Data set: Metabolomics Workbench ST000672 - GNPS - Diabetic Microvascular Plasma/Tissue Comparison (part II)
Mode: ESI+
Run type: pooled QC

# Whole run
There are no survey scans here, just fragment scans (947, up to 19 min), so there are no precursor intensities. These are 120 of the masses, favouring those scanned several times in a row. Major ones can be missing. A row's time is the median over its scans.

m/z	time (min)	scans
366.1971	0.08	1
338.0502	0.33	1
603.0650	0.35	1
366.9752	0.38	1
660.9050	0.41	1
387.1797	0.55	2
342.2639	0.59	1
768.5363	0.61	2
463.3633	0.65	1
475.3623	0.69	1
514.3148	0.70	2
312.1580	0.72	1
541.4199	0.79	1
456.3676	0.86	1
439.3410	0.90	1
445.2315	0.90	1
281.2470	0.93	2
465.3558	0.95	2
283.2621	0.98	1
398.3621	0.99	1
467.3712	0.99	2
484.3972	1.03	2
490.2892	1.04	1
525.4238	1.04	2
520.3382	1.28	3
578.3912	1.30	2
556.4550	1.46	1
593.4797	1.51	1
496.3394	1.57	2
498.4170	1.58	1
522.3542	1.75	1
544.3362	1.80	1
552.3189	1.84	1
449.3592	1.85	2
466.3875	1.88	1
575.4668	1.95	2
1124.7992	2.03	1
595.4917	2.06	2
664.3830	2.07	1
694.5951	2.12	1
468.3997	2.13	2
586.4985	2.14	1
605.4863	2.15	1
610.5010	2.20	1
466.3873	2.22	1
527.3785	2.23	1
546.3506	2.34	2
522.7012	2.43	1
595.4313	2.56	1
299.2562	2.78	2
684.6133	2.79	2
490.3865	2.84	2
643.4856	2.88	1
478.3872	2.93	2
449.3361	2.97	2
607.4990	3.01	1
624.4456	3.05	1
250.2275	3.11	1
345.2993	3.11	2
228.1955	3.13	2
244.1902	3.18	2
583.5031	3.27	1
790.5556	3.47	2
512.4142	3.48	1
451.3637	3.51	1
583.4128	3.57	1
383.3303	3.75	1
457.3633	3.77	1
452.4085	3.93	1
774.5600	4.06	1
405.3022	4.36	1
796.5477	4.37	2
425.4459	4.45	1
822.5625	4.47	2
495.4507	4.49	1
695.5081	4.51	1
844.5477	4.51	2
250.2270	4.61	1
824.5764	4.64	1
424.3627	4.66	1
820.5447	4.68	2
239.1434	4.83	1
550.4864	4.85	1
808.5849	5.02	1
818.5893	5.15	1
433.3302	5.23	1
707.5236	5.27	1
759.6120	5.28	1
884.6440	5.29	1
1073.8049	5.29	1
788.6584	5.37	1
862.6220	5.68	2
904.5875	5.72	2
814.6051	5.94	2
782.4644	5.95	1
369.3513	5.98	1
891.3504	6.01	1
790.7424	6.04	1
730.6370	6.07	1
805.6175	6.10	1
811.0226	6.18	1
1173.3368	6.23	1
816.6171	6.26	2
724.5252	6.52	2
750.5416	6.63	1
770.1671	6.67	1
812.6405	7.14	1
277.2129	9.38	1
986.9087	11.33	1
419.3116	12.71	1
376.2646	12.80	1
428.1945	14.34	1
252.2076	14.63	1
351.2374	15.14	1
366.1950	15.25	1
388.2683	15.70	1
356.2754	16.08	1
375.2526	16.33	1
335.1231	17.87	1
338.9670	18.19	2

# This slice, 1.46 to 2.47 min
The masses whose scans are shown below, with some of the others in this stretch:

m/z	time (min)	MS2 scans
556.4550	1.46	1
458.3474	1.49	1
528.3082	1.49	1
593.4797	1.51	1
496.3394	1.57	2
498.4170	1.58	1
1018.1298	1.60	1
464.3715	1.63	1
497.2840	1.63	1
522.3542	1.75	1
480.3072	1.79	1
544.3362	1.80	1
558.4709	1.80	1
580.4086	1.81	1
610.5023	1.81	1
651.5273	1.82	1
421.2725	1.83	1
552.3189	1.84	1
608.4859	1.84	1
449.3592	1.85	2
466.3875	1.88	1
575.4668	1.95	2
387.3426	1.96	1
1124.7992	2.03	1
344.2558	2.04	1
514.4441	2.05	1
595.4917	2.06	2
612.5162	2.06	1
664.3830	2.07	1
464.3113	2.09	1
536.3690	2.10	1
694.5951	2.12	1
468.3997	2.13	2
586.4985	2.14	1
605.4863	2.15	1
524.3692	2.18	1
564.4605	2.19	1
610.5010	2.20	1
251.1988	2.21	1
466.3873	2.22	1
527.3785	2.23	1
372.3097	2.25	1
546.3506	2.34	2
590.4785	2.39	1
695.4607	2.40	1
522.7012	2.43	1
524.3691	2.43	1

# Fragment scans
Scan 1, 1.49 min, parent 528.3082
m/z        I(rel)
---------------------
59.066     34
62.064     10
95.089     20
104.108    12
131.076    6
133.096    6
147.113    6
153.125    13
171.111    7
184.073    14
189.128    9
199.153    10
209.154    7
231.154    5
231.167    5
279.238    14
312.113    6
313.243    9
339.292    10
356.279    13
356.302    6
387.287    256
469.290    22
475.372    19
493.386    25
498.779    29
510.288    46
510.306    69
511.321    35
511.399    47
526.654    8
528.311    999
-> The ion is best explained as C27H47NO7P+.
Peaks: 104.108 C5H14NO+; 184.073 C5H15NO4P+; 356.279 C20H38NO4+ loss of C7H9O3P; 528.311 C27H47NO7P+ (precursor)

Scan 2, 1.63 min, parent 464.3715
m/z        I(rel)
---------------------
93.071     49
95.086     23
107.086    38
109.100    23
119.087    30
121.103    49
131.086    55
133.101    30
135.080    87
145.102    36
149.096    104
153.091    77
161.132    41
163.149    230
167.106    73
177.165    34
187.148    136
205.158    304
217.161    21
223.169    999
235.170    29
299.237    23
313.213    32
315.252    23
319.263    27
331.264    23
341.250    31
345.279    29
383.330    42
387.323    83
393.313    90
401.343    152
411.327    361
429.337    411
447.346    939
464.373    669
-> Best ion formula, uncertain: C28H50NO4+. Confidence 0.81.
Peaks: 131.086 C10H11+; 135.080 C9H11O+; 149.096 C10H13O+; 153.091 C9H13O2+; 161.132 C12H17+; 163.149 C12H19+; 167.106 C10H15O2+; 187.148 C14H19+; 205.158 C14H21O+; 223.169 C14H23O2+; 383.330 C27H43O+; 401.343 C27H45O2+ loss of CH5NO2; 411.327 C28H43O2+ loss of 2 H2O + NH3; 429.337 C28H45O3+ loss of H2O + NH3; 447.346 C28H47O4+ loss of NH3; 464.373 C28H50NO4+ (precursor)

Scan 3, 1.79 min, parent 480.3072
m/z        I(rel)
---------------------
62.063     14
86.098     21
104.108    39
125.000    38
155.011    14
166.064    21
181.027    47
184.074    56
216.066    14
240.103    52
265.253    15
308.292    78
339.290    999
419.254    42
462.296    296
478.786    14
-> Ion formula C23H47NO7P+; adduct and structure open. Confidence 1.00. Class: Glycerophospholipids.
Peaks: 181.027 C5H10O5P+; 184.074 C5H15NO4P+; 339.290 C21H39O3+ loss of C2H8NO4P

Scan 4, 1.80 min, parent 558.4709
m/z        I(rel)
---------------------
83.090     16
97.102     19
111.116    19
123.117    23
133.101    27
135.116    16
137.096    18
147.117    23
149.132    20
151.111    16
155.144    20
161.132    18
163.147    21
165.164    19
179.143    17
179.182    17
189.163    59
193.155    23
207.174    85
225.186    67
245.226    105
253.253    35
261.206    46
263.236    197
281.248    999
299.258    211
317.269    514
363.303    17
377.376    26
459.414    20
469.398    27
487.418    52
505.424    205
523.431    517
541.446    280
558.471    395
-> Best ion formula, uncertain: C32H64NO6+. Confidence 0.89.
Peaks: 189.163 C14H21+; 207.174 C14H23O+; 225.186 C14H25O2+; 245.226 C18H29+; 261.206 C14H29O4+; 263.236 C18H31O+; 281.248 C18H33O2+; 299.258 C18H35O3+; 317.269 C18H37O4+; 505.424 C32H57O4+ loss of 2 H2O + NH3; 541.446 C32H61O6+ loss of NH3; 558.471 C32H64NO6+ (precursor)

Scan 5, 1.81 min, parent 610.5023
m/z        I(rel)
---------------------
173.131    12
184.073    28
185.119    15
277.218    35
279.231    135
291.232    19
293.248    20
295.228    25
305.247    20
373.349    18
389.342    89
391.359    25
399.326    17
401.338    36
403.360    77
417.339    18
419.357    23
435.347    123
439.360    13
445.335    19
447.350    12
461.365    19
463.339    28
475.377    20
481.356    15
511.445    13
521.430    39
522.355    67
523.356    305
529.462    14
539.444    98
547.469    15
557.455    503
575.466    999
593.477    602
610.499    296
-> Likely formula C36H64O6 ([M+NH4]+, ion C36H68NO6+). Confidence 0.97.
Peaks: 279.231 C18H31O2+; 389.342 C26H45O2+; 403.360 C27H47O2+; 435.347 C27H47O4+ loss of C9H21NO2; 539.444 C36H59O3+; 557.455 C36H61O4+ loss of 2 H2O + NH3; 575.466 C36H63O5+ loss of H2O + NH3; 593.477 C36H65O6+ loss of NH3; 610.499 C36H68NO6+ (precursor)

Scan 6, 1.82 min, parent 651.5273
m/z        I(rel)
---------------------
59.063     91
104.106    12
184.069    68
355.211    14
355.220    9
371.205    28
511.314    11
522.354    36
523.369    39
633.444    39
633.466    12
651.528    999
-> Best ion formula, uncertain: C38H71N2O6+. This ion alone may not settle the call.

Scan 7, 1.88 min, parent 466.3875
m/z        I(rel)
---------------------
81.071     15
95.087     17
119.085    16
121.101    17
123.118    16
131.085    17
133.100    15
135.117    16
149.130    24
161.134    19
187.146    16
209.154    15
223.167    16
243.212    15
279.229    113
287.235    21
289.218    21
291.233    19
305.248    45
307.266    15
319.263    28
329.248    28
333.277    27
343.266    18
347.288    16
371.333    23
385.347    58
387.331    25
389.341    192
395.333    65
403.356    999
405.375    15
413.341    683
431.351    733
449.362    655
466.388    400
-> Ion formula C28H52NO4+; adduct and structure open. Confidence 1.00.
Peaks: 305.248 C20H33O2+ loss of C8H19NO2; 385.347 C27H45O+; 389.341 C26H45O2+ loss of C2H7NO2; 395.333 C28H43O+; 403.356 C27H47O2+ loss of CH5NO2; 413.341 C28H45O2+ loss of 2 H2O + NH3; 431.351 C28H47O3+ loss of H2O + NH3; 449.362 C28H49O4+ loss of NH3; 466.388 C28H52NO4+ (precursor)

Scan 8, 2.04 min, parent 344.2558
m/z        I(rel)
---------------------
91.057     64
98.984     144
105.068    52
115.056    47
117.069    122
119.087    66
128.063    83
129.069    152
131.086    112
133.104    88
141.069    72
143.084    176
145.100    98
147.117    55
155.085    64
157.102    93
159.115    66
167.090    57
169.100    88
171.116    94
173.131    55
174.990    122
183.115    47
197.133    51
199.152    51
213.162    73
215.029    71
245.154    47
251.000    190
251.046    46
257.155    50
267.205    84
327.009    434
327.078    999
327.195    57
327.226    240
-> Fragments with one fitting formula: 147.117 C11H15+, 141.069 C11H9+, 131.086 C10H11+, 129.069 C10H9+.

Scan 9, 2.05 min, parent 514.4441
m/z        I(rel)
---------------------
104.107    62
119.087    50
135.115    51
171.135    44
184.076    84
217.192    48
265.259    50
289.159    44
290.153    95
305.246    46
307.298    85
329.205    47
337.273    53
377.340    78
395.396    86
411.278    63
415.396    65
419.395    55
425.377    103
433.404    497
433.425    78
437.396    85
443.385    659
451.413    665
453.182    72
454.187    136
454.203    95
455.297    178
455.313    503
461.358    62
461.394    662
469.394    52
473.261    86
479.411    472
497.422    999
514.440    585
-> Mass differences fit H2O + NH3 to 479.411. Fragments with one fitting formula: 104.107 C5H14NO+.

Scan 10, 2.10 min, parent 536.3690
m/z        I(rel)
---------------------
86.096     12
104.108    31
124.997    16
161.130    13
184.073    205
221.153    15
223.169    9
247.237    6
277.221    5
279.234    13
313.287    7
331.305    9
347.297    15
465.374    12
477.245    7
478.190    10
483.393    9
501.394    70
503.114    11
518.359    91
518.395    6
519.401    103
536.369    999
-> Level 3: LPC 19:1 | C27H54NO7P | [M+H]+.
Peaks: 86.096 C5H12N+; 104.108 C5H14NO+; 184.073 C5H15NO4P+; 221.153 C14H21O2+; 223.169 C14H23O2+; 465.374 C25H54O5P+ loss of C2HNO2; 518.359 C27H53NO6P+ loss of H2O; 536.369 C27H55NO7P+ (precursor)

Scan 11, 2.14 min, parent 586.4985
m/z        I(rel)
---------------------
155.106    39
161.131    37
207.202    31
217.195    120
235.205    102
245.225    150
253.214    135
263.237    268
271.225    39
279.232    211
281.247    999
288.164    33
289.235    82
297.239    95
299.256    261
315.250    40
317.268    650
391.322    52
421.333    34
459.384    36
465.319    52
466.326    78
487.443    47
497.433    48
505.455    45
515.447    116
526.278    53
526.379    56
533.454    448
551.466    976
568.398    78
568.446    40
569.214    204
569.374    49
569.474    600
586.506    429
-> Mass differences fit NH3 to 569.474, H2O + NH3 to 551.466.

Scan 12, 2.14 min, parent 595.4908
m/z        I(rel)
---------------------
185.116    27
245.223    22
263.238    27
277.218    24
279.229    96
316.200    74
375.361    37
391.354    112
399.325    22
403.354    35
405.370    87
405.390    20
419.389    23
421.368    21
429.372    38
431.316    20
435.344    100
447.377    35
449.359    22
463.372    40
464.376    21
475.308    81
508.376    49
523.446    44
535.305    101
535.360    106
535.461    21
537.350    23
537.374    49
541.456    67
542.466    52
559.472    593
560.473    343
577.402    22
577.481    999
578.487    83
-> Best ion formula, uncertain: C36H67O6+. This ion alone may not settle the call. Confidence 0.89.
Peaks: 559.472 C36H63O4+ loss of 2 H2O; 577.481 C36H65O5+ loss of H2O

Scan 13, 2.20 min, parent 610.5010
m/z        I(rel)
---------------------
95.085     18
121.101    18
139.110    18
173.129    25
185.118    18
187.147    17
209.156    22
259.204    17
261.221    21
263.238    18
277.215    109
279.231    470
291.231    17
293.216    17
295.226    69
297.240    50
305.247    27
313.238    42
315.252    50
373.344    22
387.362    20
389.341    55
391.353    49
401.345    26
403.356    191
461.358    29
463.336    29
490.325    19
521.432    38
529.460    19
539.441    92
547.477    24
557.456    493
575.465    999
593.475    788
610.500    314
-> Likely formula C36H64O6 ([M+NH4]+, ion C36H68NO6+). Confidence 0.99.
Peaks: 279.231 C18H31O2+; 295.226 C18H31O3+; 313.238 C18H33O4+; 315.252 C18H35O4+; 389.341 C26H45O2+; 403.356 C27H47O2+; 557.456 C36H61O4+ loss of 2 H2O + NH3; 575.465 C36H63O5+ loss of H2O + NH3; 610.500 C36H68NO6+ (precursor)

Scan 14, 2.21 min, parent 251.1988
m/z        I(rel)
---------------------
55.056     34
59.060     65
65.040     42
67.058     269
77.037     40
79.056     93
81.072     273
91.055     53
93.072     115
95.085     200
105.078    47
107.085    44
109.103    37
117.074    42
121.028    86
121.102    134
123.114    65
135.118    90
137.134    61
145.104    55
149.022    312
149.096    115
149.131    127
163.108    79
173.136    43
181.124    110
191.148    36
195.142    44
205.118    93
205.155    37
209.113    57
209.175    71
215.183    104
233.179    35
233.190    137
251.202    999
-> Mass differences fit H2O to 233.190. Fragments with one fitting formula: 107.085 C8H11+, 95.085 C7H11+, 59.060 C2H7N2+.

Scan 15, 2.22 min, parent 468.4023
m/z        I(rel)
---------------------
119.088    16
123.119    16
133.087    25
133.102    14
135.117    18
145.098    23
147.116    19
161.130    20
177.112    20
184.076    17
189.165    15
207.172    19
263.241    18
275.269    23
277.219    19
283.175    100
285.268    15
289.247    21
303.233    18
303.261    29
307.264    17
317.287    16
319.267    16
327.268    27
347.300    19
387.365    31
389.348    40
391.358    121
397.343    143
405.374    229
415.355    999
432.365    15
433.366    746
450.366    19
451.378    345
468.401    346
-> Mass differences fit NH3 to 451.378, H2O + NH3 to 433.366.

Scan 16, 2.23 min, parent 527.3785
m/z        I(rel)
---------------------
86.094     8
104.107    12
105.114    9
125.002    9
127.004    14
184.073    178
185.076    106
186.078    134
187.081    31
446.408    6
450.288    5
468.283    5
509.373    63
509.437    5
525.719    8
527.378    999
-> Fragments with one fitting formula: 105.114 C3H13N4+, 104.107 C5H14NO+.

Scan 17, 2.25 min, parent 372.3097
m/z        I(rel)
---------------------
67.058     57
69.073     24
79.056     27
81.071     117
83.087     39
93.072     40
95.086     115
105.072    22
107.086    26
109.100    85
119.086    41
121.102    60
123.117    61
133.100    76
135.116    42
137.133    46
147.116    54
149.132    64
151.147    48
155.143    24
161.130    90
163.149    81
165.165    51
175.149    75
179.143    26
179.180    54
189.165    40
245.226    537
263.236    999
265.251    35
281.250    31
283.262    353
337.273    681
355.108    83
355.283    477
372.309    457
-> Ion formula C21H42NO4+; adduct and structure open. Confidence 1.00. Class: Fatty Acyls.
Peaks: 81.071 C6H9+; 95.086 C7H11+; 109.100 C8H13+; 119.086 C9H11+; 121.102 C9H13+; 123.117 C9H15+; 135.116 C10H15+; 137.133 C10H17+; 147.116 C11H15+; 163.149 C12H19+; 175.149 C13H19+; 179.180 C13H23+ loss of C8H19NO4; 245.226 C18H29+; 263.236 C18H31O+; 283.262 C18H35O2+ loss of C3H7NO2; 337.273 C21H37O3+ loss of H2O + NH3; 355.283 C21H39O4+ loss of NH3; 372.309 C21H42NO4+ (precursor)

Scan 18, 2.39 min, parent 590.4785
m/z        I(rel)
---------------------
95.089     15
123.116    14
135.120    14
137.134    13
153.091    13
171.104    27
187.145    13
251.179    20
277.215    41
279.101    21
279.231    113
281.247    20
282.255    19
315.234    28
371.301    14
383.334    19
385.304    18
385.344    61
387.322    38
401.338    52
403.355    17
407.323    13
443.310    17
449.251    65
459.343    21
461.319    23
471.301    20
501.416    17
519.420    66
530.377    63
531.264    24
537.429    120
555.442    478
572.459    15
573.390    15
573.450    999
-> Likely formula C36H60O5 ([M+NH4]+, ion C36H64NO5+). Confidence 0.93.
Peaks: 277.215 C18H29O2+; 279.231 C18H31O2+; 519.420 C36H55O2+; 537.429 C36H57O3+ loss of 2 H2O + NH3; 555.442 C36H59O4+ loss of H2O + NH3; 573.450 C36H61O5+ loss of NH3

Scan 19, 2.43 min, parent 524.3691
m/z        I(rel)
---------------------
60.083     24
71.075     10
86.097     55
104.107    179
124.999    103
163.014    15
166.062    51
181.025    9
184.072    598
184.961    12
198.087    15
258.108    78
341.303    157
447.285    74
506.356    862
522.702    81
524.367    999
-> Fragments with one fitting formula: 104.107 C5H14NO+, 86.097 C5H12N+. Possible markers: 104.107 (choline).

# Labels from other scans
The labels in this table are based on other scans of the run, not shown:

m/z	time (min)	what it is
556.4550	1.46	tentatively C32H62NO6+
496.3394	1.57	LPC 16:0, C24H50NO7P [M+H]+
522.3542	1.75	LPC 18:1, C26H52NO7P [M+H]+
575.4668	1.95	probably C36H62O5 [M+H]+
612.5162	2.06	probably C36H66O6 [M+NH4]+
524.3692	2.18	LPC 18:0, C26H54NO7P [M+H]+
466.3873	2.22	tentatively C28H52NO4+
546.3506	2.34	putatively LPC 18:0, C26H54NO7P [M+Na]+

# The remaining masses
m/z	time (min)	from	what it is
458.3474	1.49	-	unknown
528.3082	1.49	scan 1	C27H47NO7P+
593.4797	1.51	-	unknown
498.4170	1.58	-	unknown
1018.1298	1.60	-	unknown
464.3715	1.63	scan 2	tentatively C28H50NO4+
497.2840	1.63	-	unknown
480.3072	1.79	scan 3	C23H47NO7P+
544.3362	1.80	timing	probably [M+Na]+ of the molecule that gives 522.3542 (LPC 18:1)
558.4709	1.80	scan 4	tentatively C32H64NO6+
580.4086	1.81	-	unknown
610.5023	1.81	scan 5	probably C36H64O6 [M+NH4]+
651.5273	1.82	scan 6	tentatively C38H71N2O6+
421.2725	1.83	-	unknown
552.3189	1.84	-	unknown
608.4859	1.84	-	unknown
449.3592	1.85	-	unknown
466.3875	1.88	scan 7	C28H52NO4+
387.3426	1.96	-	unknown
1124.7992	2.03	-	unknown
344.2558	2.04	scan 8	unknown
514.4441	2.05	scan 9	unknown
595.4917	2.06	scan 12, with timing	probably [M+H]+ of the molecule that gives 612.5162 (C36H66O6)
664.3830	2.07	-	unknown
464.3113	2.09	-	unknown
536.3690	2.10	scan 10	LPC 19:1, C27H54NO7P [M+H]+
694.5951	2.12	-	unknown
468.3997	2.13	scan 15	unknown
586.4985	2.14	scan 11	unknown
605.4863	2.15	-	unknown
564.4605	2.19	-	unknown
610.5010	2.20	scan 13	probably C36H64O6 [M+NH4]+
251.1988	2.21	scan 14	unknown
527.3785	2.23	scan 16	unknown
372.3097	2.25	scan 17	C21H42NO4+
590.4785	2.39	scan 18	probably C36H60O5 [M+NH4]+
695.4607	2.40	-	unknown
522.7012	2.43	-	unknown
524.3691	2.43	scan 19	unknown

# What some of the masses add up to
- At 1.75 min, 2 masses probably come from one molecule, LPC 18:1 (C26H52NO7P): 522.3542 [M+H]+ and 544.3362 [M+Na]+.
- At 2.06 min, 2 masses probably come from one molecule, C36H66O6: 612.5162 [M+NH4]+ and 595.4917 [M+H]+.